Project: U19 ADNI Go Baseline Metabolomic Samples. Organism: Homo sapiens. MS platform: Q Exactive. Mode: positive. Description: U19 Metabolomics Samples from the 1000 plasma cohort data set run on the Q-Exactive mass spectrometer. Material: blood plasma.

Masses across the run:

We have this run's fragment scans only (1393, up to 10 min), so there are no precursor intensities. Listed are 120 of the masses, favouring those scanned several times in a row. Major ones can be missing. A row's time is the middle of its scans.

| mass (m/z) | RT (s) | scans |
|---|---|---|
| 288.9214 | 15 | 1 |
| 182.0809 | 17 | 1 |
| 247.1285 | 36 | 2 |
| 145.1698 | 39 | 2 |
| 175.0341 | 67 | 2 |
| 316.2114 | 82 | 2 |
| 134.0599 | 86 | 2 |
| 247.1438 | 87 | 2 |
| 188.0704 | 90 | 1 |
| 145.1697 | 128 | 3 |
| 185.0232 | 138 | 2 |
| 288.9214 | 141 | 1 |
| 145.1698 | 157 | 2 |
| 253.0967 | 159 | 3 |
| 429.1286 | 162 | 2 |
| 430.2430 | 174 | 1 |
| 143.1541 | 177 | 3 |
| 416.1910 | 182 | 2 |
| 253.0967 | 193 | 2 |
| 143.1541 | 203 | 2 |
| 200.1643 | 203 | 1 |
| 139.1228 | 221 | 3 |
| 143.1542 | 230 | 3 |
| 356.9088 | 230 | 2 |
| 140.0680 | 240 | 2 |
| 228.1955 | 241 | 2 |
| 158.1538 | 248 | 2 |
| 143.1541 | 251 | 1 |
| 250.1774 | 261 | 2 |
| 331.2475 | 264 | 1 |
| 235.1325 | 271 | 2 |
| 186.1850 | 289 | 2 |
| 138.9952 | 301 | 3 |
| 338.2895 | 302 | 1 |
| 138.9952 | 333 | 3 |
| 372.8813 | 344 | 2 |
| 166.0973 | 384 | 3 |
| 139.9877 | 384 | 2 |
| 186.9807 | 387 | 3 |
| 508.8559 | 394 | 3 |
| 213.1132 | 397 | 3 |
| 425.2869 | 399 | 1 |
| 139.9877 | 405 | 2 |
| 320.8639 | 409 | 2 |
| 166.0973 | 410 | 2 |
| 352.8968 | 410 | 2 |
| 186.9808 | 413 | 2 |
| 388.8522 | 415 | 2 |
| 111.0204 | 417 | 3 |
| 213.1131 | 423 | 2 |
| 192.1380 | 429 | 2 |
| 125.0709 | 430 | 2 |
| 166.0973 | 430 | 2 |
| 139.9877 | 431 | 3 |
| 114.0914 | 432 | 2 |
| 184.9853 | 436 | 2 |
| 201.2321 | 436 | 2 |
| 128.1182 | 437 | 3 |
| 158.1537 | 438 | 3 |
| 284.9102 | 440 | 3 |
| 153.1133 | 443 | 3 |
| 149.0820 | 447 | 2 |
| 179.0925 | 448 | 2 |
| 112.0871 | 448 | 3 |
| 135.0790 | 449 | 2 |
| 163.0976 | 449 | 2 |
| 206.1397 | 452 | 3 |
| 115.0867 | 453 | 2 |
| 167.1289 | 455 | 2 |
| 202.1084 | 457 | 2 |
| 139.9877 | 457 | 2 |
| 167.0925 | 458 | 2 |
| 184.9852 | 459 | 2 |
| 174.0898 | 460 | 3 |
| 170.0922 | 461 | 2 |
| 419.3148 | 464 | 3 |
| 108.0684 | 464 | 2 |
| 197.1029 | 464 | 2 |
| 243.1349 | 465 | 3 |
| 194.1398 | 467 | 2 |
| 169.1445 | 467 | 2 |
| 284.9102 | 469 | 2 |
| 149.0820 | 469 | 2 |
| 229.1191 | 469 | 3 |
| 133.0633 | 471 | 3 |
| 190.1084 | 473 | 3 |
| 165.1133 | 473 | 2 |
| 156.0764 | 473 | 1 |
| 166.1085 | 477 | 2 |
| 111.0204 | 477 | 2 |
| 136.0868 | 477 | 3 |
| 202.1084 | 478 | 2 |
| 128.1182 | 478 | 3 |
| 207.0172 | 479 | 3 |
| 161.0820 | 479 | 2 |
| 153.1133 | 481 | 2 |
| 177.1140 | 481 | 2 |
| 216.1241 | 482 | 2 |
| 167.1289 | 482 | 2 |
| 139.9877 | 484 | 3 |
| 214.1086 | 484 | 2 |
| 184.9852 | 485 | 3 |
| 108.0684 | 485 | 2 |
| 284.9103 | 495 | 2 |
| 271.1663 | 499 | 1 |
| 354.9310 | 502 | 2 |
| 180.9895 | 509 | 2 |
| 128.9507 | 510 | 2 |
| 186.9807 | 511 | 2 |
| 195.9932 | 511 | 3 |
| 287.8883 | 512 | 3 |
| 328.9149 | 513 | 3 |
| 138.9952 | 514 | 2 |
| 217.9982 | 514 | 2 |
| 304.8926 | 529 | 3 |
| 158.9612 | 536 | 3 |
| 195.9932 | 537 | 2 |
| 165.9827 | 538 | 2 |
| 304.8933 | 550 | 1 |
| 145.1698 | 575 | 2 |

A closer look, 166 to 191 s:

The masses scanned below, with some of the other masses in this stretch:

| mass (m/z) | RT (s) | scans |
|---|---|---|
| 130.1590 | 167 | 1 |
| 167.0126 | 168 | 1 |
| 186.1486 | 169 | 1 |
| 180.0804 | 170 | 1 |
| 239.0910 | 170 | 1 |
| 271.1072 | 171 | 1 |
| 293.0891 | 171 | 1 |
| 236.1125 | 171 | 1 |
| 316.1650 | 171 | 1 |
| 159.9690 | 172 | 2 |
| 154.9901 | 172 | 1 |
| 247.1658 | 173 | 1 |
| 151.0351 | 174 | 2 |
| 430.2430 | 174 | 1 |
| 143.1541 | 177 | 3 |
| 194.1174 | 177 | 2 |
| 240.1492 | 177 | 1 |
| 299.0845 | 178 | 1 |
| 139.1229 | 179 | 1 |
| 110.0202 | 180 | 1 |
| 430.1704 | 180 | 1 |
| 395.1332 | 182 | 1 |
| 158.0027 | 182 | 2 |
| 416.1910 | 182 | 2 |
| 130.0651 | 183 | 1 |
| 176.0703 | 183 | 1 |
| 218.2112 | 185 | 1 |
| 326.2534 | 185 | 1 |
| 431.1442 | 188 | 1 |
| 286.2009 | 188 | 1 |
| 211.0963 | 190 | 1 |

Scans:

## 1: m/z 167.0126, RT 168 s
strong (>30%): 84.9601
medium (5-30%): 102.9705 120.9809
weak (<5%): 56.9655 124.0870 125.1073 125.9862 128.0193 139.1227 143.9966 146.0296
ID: Reads as inorganic or metal-containing ion.

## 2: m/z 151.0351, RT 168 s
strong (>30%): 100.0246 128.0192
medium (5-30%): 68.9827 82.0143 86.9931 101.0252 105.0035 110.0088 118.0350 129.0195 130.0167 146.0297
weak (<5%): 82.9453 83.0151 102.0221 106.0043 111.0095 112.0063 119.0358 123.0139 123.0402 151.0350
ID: Probably not a sample metabolite as such: magnesium adduct ion, MgC5H7N2O2+.

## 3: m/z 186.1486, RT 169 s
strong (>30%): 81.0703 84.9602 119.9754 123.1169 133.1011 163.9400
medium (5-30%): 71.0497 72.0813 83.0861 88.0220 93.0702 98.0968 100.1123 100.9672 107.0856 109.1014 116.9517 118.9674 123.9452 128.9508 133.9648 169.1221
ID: Ion formula C10H20NO2+; adduct and structure open.
Peaks: 169.1221 C10H17O2+ (loss of NH3); 133.1011 C10H13+ (loss of 2 H2O + NH3); 123.1169 C9H15+ (loss of CH5NO2); 109.1014 C8H13+ (loss of C2H7NO2); 107.0856 C8H11+; 93.0702 C7H9+; 83.0861 C6H11+ (loss of C4H9NO2); 81.0703 C6H9+ (loss of C4H11NO2); 71.0497 C4H7O+ (loss of C6H13NO)

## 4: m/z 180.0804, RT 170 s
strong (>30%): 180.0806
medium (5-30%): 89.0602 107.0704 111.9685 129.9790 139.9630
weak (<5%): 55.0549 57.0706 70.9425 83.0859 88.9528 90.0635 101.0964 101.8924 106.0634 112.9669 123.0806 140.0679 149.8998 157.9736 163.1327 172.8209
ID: Ion formula C13H10N+; adduct and structure open. May be an in-source fragment.

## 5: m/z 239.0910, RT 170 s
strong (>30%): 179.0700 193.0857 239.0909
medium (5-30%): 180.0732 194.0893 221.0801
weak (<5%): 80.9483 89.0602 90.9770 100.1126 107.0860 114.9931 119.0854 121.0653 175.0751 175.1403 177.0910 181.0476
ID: C12H15O5+; most likely C12H14O5 as [M+H]+. No structure assigned.
Ranked candidates for C12H14O5 [M+H]+: 3-carboxy-4-methyl-5-propylene-2-furanpropanoic acid, CC=Cc1oc(CCC(=O)O)c(C(=O)O)c1C, p=0.20; 3,4-dimethyl-5-carboxyethyl-2-furanacrylic acid, Cc1c(C=CC(=O)O)oc(CCC(=O)O)c1C, p=0.14; CC1=CC(=O)C(CC(=O)O)(CC(=O)O)C(C)=C1, p=0.04; CC1=CC=C(C)C(CC(=O)O)(CC(=O)O)C1=O, p=0.03; none of these, p=0.59
Peaks: 239.0909 C12H15O5+ precursor; 221.0801 C12H13O4+ (loss of H2O); 193.0857 C11H13O3+ (loss of CH2O2); 179.0700 C10H11O3+ (loss of C2H4O2)

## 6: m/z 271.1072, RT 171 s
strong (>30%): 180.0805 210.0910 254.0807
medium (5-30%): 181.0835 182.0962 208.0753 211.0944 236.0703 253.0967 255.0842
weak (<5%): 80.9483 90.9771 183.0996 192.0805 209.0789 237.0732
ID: Putatively 10,11-Dihydro-10,11-dihydroxycarbamazepine (C15H14N2O3, [M+H]+): NC(=O)N1c2ccccc2C(O)C(O)c2ccccc21 A positional isomer or stereoisomer could give the same spectrum. Belongs to Organoheterocyclic compounds > Benzazepines.
Peaks: 254.0807 C15H12NO3+ (loss of NH3); 253.0967 C15H13N2O2+ (loss of H2O); 236.0703 C15H10NO2+ (loss of H2O + NH3); 210.0910 C14H12NO+ (loss of CH3NO2); 208.0753 C14H10NO+ (loss of CH5NO2); 192.0805 C14H10N+ (loss of CH5NO3); 182.0962 C13H12N+ (loss of C2H3NO3); 180.0805 C13H10N+ (loss of C2H5NO3)

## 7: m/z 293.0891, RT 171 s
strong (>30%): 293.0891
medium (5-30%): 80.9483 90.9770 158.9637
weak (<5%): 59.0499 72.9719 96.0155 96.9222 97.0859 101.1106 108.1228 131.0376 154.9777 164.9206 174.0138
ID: Appears at about the same time as scan 6, and together they fit one molecule, C15H14N2O3, as [M+H]+ there and [M+Na]+ here. So this ion is probably C15H14N2NaO3+.

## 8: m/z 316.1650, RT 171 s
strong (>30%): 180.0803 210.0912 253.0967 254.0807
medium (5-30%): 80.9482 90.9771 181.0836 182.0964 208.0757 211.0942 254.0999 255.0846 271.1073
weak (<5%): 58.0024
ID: Best ion formula, uncertain: C17H22N3O3+. This ion alone may not settle the call.
Peaks: 271.1073 C15H15N2O3+ (loss of C2H7N); 253.0967 C15H13N2O2+; 210.0912 C14H12NO+ (loss of C3H10N2O2); 208.0757 C14H10NO+; 182.0964 C13H12N+ (loss of C4H10N2O3); 180.0803 C13H10N+ (loss of C4H12N2O3)

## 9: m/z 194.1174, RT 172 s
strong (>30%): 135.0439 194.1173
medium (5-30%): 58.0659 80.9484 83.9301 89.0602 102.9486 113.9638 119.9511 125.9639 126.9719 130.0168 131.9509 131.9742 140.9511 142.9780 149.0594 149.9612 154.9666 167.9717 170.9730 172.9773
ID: Ion formula C11H16NO2+; adduct and structure open. A better scan would help confirm this.

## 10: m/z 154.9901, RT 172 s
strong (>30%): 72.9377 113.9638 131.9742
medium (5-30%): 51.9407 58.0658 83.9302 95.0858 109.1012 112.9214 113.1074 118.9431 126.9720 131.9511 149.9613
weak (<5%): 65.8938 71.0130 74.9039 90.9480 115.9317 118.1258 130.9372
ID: Reads as inorganic or metal-containing ion.

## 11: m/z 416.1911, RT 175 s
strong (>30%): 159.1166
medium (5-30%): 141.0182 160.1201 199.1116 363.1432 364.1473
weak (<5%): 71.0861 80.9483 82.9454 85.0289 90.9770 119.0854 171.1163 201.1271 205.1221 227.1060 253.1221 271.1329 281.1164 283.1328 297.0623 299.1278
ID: C19H30NO9+; most likely C19H26O9 as [M+NH4]+. No structure assigned.
Peaks: 363.1432 C19H23O7+ (loss of 2 H2O + NH3); 201.1271 C14H17O+; 199.1116 C14H15O+; 159.1166 C12H15+; 141.0182 C6H5O4+

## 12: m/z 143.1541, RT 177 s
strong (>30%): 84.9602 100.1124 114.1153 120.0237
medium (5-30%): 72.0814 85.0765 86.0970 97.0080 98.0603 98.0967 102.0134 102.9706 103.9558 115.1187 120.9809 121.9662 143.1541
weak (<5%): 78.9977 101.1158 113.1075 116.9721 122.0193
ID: C8H19N2+; most likely C8H18N2 as [M+H]+. No structure assigned.
Peaks: 143.1541 C8H19N2+ precursor; 113.1075 C6H13N2+ (loss of C2H6); 100.1124 C6H14N+ (loss of C2H5N); 98.0967 C6H12N+ (loss of C2H7N); 86.0970 C5H12N+ (loss of C3H7N); 85.0765 C4H9N2+ (loss of C4H10); 72.0814 C4H10N+ (loss of C4H9N)

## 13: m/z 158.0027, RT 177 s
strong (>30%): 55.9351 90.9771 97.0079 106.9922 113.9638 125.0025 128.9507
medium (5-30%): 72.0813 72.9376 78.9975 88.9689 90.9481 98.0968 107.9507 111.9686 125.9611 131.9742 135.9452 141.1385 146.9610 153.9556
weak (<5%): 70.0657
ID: No confident match or formula.

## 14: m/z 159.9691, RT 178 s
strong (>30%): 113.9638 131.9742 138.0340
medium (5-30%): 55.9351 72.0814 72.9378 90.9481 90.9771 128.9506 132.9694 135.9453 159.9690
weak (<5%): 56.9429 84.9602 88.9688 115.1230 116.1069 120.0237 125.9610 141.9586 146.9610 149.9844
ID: Reads as inorganic or metal-containing ion.

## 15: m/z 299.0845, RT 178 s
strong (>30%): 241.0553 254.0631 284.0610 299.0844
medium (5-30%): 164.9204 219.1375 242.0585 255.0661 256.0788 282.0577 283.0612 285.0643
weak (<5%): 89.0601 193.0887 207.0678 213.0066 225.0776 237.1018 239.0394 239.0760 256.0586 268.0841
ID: C16H15N2O2S+; most likely C16H14N2O2S as [M+H]+. No structure assigned.
Ranked candidates for C16H14N2O2S [M+H]+: 2-methylsulfinylbenzo[b][1]benzazepine-11-carboxamide, CS(=O)c1ccc2c(c1)N(C(N)=O)c1ccccc1C=C2, p=0.41; 3-methylsulfinylbenzo[b][1]benzazepine-11-carboxamide, CS(=O)c1ccc2c(c1)C=Cc1ccccc1N2C(N)=O, p=0.09; none of these, p=0.50
Peaks: 299.0844 C16H15N2O2S+ precursor; 284.0610 C15H12N2O2S+•; 282.0577 C16H12NO2S+ (loss of NH3); 256.0788 C15H14NOS+ (loss of HNCO); 254.0631 C15H12NOS+ (loss of CH3NO); 241.0553 C14H11NOS+•

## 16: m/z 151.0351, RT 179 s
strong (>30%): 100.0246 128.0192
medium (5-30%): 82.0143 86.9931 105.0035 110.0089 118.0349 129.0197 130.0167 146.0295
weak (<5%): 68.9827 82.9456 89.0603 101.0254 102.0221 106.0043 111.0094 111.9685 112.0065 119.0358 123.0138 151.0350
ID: Probably not a sample metabolite as such: magnesium adduct ion, MgC5H7N2O2+.

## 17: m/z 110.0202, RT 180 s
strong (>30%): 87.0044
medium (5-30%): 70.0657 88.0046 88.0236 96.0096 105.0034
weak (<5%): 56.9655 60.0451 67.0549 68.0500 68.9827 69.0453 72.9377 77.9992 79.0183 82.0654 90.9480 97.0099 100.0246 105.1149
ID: Reads as inorganic or metal-containing ion.

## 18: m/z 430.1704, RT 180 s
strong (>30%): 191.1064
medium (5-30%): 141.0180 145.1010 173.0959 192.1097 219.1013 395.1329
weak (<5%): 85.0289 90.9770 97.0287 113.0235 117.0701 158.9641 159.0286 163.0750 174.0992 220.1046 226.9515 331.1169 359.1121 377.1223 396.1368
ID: C19H28NO10+; most likely C19H24O10 as [M+NH4]+. No structure assigned.
Ranked candidates for C19H24O10 [M+NH4]+: CC(Cc1ccc(C(C)C(=O)OC2OC(C(=O)O)C(O)C(O)C2O)cc1)C(=O)O, p=0.14; CC(Cc1ccc(C(C)C(=O)O)cc1)C(=O)OC1OC(C(=O)O)C(O)C(O)C1O (in silico), p=0.04; none of these, p=0.82
Peaks: 395.1329 C19H23O9+ (loss of H2O + NH3); 219.1013 C13H15O3+; 191.1064 C12H15O2+; 173.0959 C12H13O+; 145.1010 C11H13+; 141.0180 C6H5O4+

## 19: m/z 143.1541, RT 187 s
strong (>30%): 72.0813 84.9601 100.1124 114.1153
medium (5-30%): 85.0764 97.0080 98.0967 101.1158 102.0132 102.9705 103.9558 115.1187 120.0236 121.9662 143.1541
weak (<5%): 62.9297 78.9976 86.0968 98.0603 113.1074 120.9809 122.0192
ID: C8H19N2+; most likely C8H18N2 as [M+H]+. No structure assigned.
Peaks: 143.1541 C8H19N2+ precursor; 100.1124 C6H14N+ (loss of C2H5N); 98.0967 C6H12N+ (loss of C2H7N); 85.0764 C4H9N2+ (loss of C4H10); 72.0813 C4H10N+ (loss of C4H9N)

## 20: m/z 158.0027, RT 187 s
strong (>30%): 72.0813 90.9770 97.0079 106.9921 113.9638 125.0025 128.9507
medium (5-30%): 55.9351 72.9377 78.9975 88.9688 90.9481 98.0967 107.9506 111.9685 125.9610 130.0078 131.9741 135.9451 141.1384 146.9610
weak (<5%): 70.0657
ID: Unassigned.

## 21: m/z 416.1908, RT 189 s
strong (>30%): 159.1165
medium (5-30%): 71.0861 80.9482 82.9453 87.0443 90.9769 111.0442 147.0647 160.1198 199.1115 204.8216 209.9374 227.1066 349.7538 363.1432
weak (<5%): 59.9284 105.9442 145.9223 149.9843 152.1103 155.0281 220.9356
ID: C19H30NO9+; most likely C19H26O9 as [M+NH4]+. No structure assigned. A better scan would help confirm this.
Peaks: 363.1432 C19H23O7+ (loss of 2 H2O + NH3); 227.1066 C15H15O2+; 199.1115 C14H15O+; 159.1165 C12H15+; 147.0647 C6H11O4+; 111.0442 C6H7O2+; 87.0443 C4H7O2+; 71.0861 C5H11+

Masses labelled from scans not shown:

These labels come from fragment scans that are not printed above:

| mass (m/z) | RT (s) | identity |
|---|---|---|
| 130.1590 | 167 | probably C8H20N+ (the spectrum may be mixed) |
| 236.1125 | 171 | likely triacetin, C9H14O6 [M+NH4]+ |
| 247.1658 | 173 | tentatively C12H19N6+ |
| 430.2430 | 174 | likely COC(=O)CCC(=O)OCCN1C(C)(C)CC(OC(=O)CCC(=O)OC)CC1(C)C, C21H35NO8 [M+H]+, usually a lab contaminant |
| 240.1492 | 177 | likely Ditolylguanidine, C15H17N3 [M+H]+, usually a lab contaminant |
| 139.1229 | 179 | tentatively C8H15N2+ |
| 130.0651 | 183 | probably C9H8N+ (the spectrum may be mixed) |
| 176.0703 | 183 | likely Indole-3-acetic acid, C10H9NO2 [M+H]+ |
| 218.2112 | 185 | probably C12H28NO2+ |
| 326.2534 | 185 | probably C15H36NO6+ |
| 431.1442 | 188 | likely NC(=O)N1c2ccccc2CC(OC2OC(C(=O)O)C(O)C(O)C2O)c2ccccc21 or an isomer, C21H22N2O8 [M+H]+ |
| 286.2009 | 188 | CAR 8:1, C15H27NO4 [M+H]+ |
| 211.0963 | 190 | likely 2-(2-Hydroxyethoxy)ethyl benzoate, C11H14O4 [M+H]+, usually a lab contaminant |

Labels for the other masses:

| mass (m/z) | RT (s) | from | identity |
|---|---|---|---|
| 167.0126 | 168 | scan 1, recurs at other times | probably an inorganic or metal-containing ion (perhaps background, or a peak's tail) |
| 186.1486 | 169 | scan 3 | C10H20NO2+ |
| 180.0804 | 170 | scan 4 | probably C13H10N+ |
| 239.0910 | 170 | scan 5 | probably C12H14O5 [M+H]+ |
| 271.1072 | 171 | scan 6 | putatively 10,11-Dihydro-10,11-dihydroxycarbamazepine, C15H14N2O3 [M+H]+ |
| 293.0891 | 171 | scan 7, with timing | probably [M+Na]+ of the molecule that gives 271.1072 (putatively 10,11-Dihydro-10,11-dihydroxycarbamazepine) |
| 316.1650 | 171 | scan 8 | tentatively C17H22N3O3+ |
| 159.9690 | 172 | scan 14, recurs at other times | probably an inorganic or metal-containing ion (perhaps background, or a peak's tail) |
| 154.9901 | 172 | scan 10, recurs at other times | probably an inorganic or metal-containing ion (perhaps background, or a peak's tail) |
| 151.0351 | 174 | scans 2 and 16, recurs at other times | probably a magnesium adduct ion (perhaps background, or a peak's tail) |
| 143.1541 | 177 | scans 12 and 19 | probably C8H18N2 [M+H]+ |
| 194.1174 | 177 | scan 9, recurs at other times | probably C11H16NO2+ (perhaps background, or a peak's tail) |
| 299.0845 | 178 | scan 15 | probably C16H14N2O2S [M+H]+ |
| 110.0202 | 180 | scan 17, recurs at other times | probably an inorganic or metal-containing ion (perhaps background, or a peak's tail) |
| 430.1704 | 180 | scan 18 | probably C19H24O10 [M+NH4]+ |
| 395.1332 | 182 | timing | probably [M+H-H2O]+ of the molecule that gives 430.1704 (C19H24O10) |
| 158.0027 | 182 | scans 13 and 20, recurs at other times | unknown (perhaps background, or a peak's tail) |
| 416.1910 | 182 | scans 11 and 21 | probably C19H26O9 [M+NH4]+ |

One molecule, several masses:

- At 171 s, 2 masses probably come from one molecule, putatively 10,11-Dihydro-10,11-dihydroxycarbamazepine (C15H14N2O3): 271.1072 [M+H]+ and 293.0891 [M+Na]+.
- At 180 s, 2 masses probably come from one molecule, C19H24O10: 430.1704 [M+NH4]+ and 395.1332 [M+H-H2O]+.